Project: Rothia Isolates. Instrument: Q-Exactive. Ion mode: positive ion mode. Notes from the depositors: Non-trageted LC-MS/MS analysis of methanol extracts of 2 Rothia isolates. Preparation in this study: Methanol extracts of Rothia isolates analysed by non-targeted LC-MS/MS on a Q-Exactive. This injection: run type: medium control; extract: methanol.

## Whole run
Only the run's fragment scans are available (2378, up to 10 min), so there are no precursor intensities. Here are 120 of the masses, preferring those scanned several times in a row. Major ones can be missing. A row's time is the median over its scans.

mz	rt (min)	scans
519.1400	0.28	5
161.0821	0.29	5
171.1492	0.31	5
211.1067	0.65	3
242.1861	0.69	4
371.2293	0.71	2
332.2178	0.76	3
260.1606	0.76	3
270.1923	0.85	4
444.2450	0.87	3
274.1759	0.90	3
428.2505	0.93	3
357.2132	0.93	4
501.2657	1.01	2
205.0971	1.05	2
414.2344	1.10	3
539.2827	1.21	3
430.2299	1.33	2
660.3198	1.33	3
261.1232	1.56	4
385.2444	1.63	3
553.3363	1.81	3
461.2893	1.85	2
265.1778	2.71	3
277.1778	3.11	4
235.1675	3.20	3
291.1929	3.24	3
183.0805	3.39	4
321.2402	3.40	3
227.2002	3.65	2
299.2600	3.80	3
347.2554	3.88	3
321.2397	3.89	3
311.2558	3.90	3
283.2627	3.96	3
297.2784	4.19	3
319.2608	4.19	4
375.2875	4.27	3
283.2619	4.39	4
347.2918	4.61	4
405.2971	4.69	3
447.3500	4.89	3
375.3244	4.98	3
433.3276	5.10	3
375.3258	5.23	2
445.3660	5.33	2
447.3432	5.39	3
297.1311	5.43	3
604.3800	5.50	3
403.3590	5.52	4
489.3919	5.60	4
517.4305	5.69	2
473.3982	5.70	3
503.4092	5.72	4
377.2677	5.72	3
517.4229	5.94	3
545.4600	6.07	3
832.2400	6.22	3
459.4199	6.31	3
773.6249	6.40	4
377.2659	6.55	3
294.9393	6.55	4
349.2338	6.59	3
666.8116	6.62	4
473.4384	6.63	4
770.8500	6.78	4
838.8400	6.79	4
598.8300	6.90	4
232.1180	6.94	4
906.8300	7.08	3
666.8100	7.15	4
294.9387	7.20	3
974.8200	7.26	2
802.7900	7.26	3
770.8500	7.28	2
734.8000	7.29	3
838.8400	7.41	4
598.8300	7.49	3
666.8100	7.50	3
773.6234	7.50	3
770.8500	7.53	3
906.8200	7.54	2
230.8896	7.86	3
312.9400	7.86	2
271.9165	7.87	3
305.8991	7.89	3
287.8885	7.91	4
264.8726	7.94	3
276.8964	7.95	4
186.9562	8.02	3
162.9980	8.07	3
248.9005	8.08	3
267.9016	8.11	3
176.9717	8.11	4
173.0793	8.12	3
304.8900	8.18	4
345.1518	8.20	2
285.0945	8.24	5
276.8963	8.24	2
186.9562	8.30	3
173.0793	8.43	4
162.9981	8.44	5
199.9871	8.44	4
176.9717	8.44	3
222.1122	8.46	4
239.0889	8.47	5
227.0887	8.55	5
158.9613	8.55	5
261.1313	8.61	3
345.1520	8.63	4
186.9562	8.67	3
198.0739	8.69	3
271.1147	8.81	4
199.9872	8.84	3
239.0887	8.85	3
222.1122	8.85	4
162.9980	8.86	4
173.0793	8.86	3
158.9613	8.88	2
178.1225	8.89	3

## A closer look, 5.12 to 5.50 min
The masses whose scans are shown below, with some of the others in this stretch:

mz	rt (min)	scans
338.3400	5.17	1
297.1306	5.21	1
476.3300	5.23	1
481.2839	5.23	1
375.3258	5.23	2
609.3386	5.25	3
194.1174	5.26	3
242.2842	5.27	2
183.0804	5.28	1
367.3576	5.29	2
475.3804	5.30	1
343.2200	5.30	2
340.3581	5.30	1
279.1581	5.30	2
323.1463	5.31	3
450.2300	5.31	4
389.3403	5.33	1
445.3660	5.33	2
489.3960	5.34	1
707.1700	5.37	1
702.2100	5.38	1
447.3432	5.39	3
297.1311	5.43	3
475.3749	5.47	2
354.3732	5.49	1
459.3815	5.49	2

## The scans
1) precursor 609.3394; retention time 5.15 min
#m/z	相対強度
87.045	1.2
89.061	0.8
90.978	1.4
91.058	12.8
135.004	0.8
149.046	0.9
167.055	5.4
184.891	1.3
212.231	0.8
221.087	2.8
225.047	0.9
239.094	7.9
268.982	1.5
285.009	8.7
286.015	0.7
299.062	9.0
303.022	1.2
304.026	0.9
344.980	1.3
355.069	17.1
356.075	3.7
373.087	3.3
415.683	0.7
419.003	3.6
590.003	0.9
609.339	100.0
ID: Likely siloxane background ion. (p = 0.95)

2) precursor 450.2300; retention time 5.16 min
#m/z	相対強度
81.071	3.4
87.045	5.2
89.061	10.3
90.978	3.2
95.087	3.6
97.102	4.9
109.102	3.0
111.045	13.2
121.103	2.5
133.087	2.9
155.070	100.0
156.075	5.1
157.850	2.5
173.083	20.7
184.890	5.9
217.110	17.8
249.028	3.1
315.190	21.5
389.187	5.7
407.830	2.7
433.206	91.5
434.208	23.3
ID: Fragments with one fitting formula: 155.070 C8H11O3+. Candidate ion formulas, none certain: C23H34FN3O3P+ 0.96. If right, neutral C23H33FN3O3P, [M+H]+. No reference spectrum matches.

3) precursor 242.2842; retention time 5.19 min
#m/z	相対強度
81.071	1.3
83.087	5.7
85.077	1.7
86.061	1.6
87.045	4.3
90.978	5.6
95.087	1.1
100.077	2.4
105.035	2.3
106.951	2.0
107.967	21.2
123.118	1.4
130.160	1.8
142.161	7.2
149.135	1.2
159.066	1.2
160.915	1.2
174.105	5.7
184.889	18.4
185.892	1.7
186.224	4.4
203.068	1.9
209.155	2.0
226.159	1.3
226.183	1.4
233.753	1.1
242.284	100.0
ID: Ion formula probably C16H36N+.

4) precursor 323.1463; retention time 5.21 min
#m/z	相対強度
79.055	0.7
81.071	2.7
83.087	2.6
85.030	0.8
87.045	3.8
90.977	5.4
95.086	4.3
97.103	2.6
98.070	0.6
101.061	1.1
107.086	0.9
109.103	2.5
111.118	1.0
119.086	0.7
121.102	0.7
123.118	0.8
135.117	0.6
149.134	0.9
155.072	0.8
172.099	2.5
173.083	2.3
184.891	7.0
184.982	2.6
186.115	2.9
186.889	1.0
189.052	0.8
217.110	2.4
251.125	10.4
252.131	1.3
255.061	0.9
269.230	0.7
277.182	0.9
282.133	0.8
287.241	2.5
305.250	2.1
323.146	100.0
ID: Ion formula probably C15H24NaO6+. This scan alone may not settle the call.

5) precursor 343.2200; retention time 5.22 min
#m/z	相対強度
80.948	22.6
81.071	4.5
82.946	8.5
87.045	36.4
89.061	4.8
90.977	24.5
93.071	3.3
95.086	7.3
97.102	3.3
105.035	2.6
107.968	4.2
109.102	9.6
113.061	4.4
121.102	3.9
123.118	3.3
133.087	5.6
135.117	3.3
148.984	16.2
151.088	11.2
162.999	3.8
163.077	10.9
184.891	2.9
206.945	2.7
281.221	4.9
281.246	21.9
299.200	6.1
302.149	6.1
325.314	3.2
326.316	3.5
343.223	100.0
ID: Fragments with one fitting formula: 135.117 C10H15+, 87.045 C4H7O2+. No confident formula. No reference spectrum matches.

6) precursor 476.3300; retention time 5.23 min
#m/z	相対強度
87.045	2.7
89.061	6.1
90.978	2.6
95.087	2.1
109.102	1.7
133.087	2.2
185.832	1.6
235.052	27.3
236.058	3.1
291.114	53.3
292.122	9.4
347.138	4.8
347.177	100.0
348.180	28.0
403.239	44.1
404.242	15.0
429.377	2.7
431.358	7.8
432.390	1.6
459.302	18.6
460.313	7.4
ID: [M+NH4]+ of C28H43O3P; best candidate, uncertain: bis(2,4-ditert-butylphenyl) hydrogen phosphite, CC(C)(C)c1ccc(OP(O)Oc2ccc(C(C)(C)C)cc2C(C)(C)C)c(C(C)(C)C)c1. (p = 0.58). Likely class: Benzene and substituted derivatives.
Candidates for C28H43O3P [M+NH4]+, with the chance of each:
  0.58 bis(2,4-ditert-butylphenyl) hydrogen phosphite, CC(C)(C)c1ccc(OP(O)Oc2ccc(C(C)(C)C)cc2C(C)(C)C)c(C(C)(C)C)c1
  0.42 not listed
Peaks:
  235.052: C12H12O3P+
  291.114: C16H20O3P+
  347.177: C20H28O3P+
  403.239: C24H36O3P+
  459.302: C28H44O3P+

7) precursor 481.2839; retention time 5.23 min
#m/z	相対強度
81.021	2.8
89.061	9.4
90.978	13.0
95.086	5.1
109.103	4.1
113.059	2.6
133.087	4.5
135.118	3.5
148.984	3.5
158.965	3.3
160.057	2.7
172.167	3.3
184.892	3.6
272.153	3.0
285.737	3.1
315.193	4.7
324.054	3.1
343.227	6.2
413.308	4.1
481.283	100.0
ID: Appears at about the same time as scan 6, and together they fit one molecule, C28H43O3P, as [M+NH4]+ there and [M+Na]+ here. The ion is then C28H43NaO3P+.

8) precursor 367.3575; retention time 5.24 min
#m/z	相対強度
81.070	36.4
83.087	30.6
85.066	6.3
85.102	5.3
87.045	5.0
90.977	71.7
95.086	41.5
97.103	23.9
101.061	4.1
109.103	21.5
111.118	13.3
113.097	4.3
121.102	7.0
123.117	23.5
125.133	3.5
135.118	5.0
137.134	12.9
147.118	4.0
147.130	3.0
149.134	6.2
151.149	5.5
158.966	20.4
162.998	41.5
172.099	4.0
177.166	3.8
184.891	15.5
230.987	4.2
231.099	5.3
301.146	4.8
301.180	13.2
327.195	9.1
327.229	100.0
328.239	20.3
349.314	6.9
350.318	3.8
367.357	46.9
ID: Fragments with one fitting formula: 123.117 C9H15+, 95.086 C7H11+, 81.070 C6H9+. No confident formula. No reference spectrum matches.

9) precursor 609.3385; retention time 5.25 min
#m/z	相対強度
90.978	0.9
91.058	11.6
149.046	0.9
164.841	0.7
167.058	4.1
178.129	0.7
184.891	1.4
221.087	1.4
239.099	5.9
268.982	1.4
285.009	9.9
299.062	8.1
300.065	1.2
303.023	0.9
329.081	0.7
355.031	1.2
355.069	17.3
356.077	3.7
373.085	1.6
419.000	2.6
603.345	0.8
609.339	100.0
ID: Likely siloxane background ion. (p = 0.95)

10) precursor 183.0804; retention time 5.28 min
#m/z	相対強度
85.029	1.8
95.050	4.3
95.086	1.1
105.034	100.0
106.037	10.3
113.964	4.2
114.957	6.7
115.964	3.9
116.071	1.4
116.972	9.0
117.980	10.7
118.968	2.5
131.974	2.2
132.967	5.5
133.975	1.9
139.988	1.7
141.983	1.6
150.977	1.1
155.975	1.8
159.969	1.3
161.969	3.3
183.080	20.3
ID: [M+H]+ of C13H10O; probably Benzophenone, O=C(c1ccccc1)c1ccccc1 or a near isomer. (p = 0.78). Likely class: Benzene and substituted derivatives.
Candidates for C13H10O [M+H]+, with the chance of each:
  0.39 Benzophenone, O=C(c1ccccc1)c1ccccc1
  0.61 not listed
Peaks:
  95.050: C6H7O+
  105.034: C7H5O+
  183.080: C13H11O+ (precursor)

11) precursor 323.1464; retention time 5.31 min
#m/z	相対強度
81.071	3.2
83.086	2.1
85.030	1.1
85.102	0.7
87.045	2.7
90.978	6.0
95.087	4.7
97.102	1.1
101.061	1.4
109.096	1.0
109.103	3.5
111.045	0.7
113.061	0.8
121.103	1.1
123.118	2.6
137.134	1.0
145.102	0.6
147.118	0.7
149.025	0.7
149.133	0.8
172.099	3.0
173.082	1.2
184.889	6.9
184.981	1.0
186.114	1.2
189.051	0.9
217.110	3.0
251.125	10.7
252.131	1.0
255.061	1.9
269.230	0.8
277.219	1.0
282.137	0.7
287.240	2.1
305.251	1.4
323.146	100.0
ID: Ion formula probably C15H24NaO6+. This scan alone may not settle the call.

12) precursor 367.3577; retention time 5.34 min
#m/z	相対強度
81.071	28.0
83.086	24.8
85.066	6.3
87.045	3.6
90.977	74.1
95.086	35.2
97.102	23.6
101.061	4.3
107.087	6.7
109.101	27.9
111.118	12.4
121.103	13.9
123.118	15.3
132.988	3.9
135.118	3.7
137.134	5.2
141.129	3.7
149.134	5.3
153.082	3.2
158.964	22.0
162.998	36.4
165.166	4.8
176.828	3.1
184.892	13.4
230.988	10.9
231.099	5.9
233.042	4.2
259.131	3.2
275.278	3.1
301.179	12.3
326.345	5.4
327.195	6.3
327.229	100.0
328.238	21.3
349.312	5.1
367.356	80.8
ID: Fragments with one fitting formula: 109.101 C8H13+, 97.102 C7H13+, 95.086 C7H11+, 83.086 C6H11+. No confident formula. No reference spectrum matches.

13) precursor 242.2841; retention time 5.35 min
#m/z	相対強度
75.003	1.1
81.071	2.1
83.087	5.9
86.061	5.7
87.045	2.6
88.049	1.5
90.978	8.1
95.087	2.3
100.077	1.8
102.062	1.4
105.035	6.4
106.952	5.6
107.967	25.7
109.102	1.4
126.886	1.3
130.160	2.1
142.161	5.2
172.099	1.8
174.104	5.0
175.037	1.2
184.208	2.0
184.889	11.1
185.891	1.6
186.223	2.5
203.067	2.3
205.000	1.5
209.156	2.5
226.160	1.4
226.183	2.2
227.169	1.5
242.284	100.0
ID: Ion formula probably C16H36N+. This scan alone may not settle the call.

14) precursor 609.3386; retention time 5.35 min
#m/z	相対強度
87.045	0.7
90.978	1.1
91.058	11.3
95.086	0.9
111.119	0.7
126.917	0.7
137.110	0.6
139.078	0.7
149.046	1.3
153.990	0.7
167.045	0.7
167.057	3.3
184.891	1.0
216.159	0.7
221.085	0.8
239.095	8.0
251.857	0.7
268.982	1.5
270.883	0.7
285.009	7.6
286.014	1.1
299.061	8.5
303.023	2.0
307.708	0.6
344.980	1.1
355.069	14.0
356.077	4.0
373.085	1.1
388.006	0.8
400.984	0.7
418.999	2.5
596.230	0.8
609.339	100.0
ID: Likely siloxane background ion. (p = 0.95)

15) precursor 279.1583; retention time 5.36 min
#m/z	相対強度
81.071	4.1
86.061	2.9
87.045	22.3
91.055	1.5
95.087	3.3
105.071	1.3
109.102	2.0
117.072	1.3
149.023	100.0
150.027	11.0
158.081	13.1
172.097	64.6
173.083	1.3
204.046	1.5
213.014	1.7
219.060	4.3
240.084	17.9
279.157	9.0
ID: Ion C16H23O4+, likely [M+H]+ of C16H22O4; structure open. (p = 0.76). Likely class: Benzene and substituted derivatives.
Candidates for C16H22O4 [M+H]+, with the chance of each:
  0.26 Dibutyl phthalate, CCCCOC(=O)c1ccccc1C(=O)OCCCC
  0.03 Diisobutyl phthalate, CC(C)COC(=O)c1ccccc1C(=O)OCC(C)C
  0.71 not listed
Peaks:
  87.045: C4H7O2+
  149.023: C8H5O3+
  279.157: C16H23O4+ (precursor)

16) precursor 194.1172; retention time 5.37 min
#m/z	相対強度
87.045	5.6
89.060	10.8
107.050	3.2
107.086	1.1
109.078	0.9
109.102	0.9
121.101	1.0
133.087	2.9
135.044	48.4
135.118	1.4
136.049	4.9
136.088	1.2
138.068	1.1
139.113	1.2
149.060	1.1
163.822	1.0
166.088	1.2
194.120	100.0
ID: Precursor loses C3H9N to 135.044. Candidate ion formulas, none certain: C11H16NO2+ 0.56. If right, neutral C11H15NO2, [M+H]+. Assuming C11H16NO2+: fragments: 135.044 C8H7O2+, 107.050 C7H7O+. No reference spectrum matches.

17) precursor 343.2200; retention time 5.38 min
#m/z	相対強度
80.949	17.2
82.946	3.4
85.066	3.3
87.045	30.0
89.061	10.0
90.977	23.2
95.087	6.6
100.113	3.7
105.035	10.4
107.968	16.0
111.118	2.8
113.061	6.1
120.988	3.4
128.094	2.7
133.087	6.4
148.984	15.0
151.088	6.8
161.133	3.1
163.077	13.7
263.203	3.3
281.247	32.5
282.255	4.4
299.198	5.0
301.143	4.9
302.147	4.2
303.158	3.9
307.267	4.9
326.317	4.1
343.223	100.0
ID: Fragments with one fitting formula: 161.133 C12H17+, 87.045 C4H7O2+. No confident formula. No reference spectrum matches.

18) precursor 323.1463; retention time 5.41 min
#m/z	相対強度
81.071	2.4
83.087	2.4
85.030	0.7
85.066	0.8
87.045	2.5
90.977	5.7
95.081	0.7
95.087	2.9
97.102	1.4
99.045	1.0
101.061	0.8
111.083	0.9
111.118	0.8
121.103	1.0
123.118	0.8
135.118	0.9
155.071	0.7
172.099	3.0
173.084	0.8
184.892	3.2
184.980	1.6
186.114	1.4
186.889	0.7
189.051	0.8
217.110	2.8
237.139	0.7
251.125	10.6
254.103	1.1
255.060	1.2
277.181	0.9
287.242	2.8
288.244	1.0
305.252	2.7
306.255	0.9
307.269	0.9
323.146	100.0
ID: Ion formula probably C15H24NaO6+.

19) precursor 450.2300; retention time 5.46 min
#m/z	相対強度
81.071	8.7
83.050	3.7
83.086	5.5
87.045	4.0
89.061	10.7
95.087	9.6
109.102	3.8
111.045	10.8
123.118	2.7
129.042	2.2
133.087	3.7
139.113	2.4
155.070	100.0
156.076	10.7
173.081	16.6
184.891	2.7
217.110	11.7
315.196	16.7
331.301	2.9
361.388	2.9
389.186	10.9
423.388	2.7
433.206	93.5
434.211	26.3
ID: Fragments with one fitting formula: 173.081 C8H13O4+, 155.070 C8H11O3+. No confident formula. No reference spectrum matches.

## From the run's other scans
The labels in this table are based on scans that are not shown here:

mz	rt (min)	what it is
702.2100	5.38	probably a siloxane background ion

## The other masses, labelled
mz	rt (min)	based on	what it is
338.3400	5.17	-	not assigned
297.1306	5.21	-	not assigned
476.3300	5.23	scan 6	tentatively bis(2,4-ditert-butylphenyl) hydrogen phosphite, C28H43O3P [M+NH4]+, usually a lab contaminant
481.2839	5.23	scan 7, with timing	probably [M+Na]+ of the molecule that gives 476.3300 (C28H43O3P), usually a lab contaminant
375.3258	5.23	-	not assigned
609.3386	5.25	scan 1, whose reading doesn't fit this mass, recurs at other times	not assigned (perhaps background, or a peak's tail)
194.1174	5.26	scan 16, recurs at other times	not assigned (perhaps background, or a peak's tail)
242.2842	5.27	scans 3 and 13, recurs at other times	tentatively C16H36N+ (perhaps background, or a peak's tail)
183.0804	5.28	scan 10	likely Benzophenone or an isomer, C13H10O [M+H]+, usually a lab contaminant
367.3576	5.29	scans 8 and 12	not assigned
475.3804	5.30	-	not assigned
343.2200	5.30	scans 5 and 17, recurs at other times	not assigned (perhaps background, or a peak's tail)
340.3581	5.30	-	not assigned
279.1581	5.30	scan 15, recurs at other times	probably C16H22O4 [M+H]+ (perhaps background, or a peak's tail)
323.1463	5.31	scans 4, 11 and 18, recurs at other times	tentatively C15H24NaO6+ (perhaps background, or a peak's tail)
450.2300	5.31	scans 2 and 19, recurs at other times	not assigned (perhaps background, or a peak's tail)
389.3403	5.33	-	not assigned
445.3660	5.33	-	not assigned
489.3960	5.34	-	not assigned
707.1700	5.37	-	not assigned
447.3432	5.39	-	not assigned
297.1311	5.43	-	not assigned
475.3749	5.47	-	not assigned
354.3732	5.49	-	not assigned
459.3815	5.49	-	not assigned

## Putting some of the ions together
- At 5.23 min, 2 masses probably come from one molecule, tentatively bis(2,4-ditert-butylphenyl) hydrogen phosphite (C28H43O3P), usually a lab contaminant: 476.3300 [M+NH4]+ and 481.2839 [M+Na]+.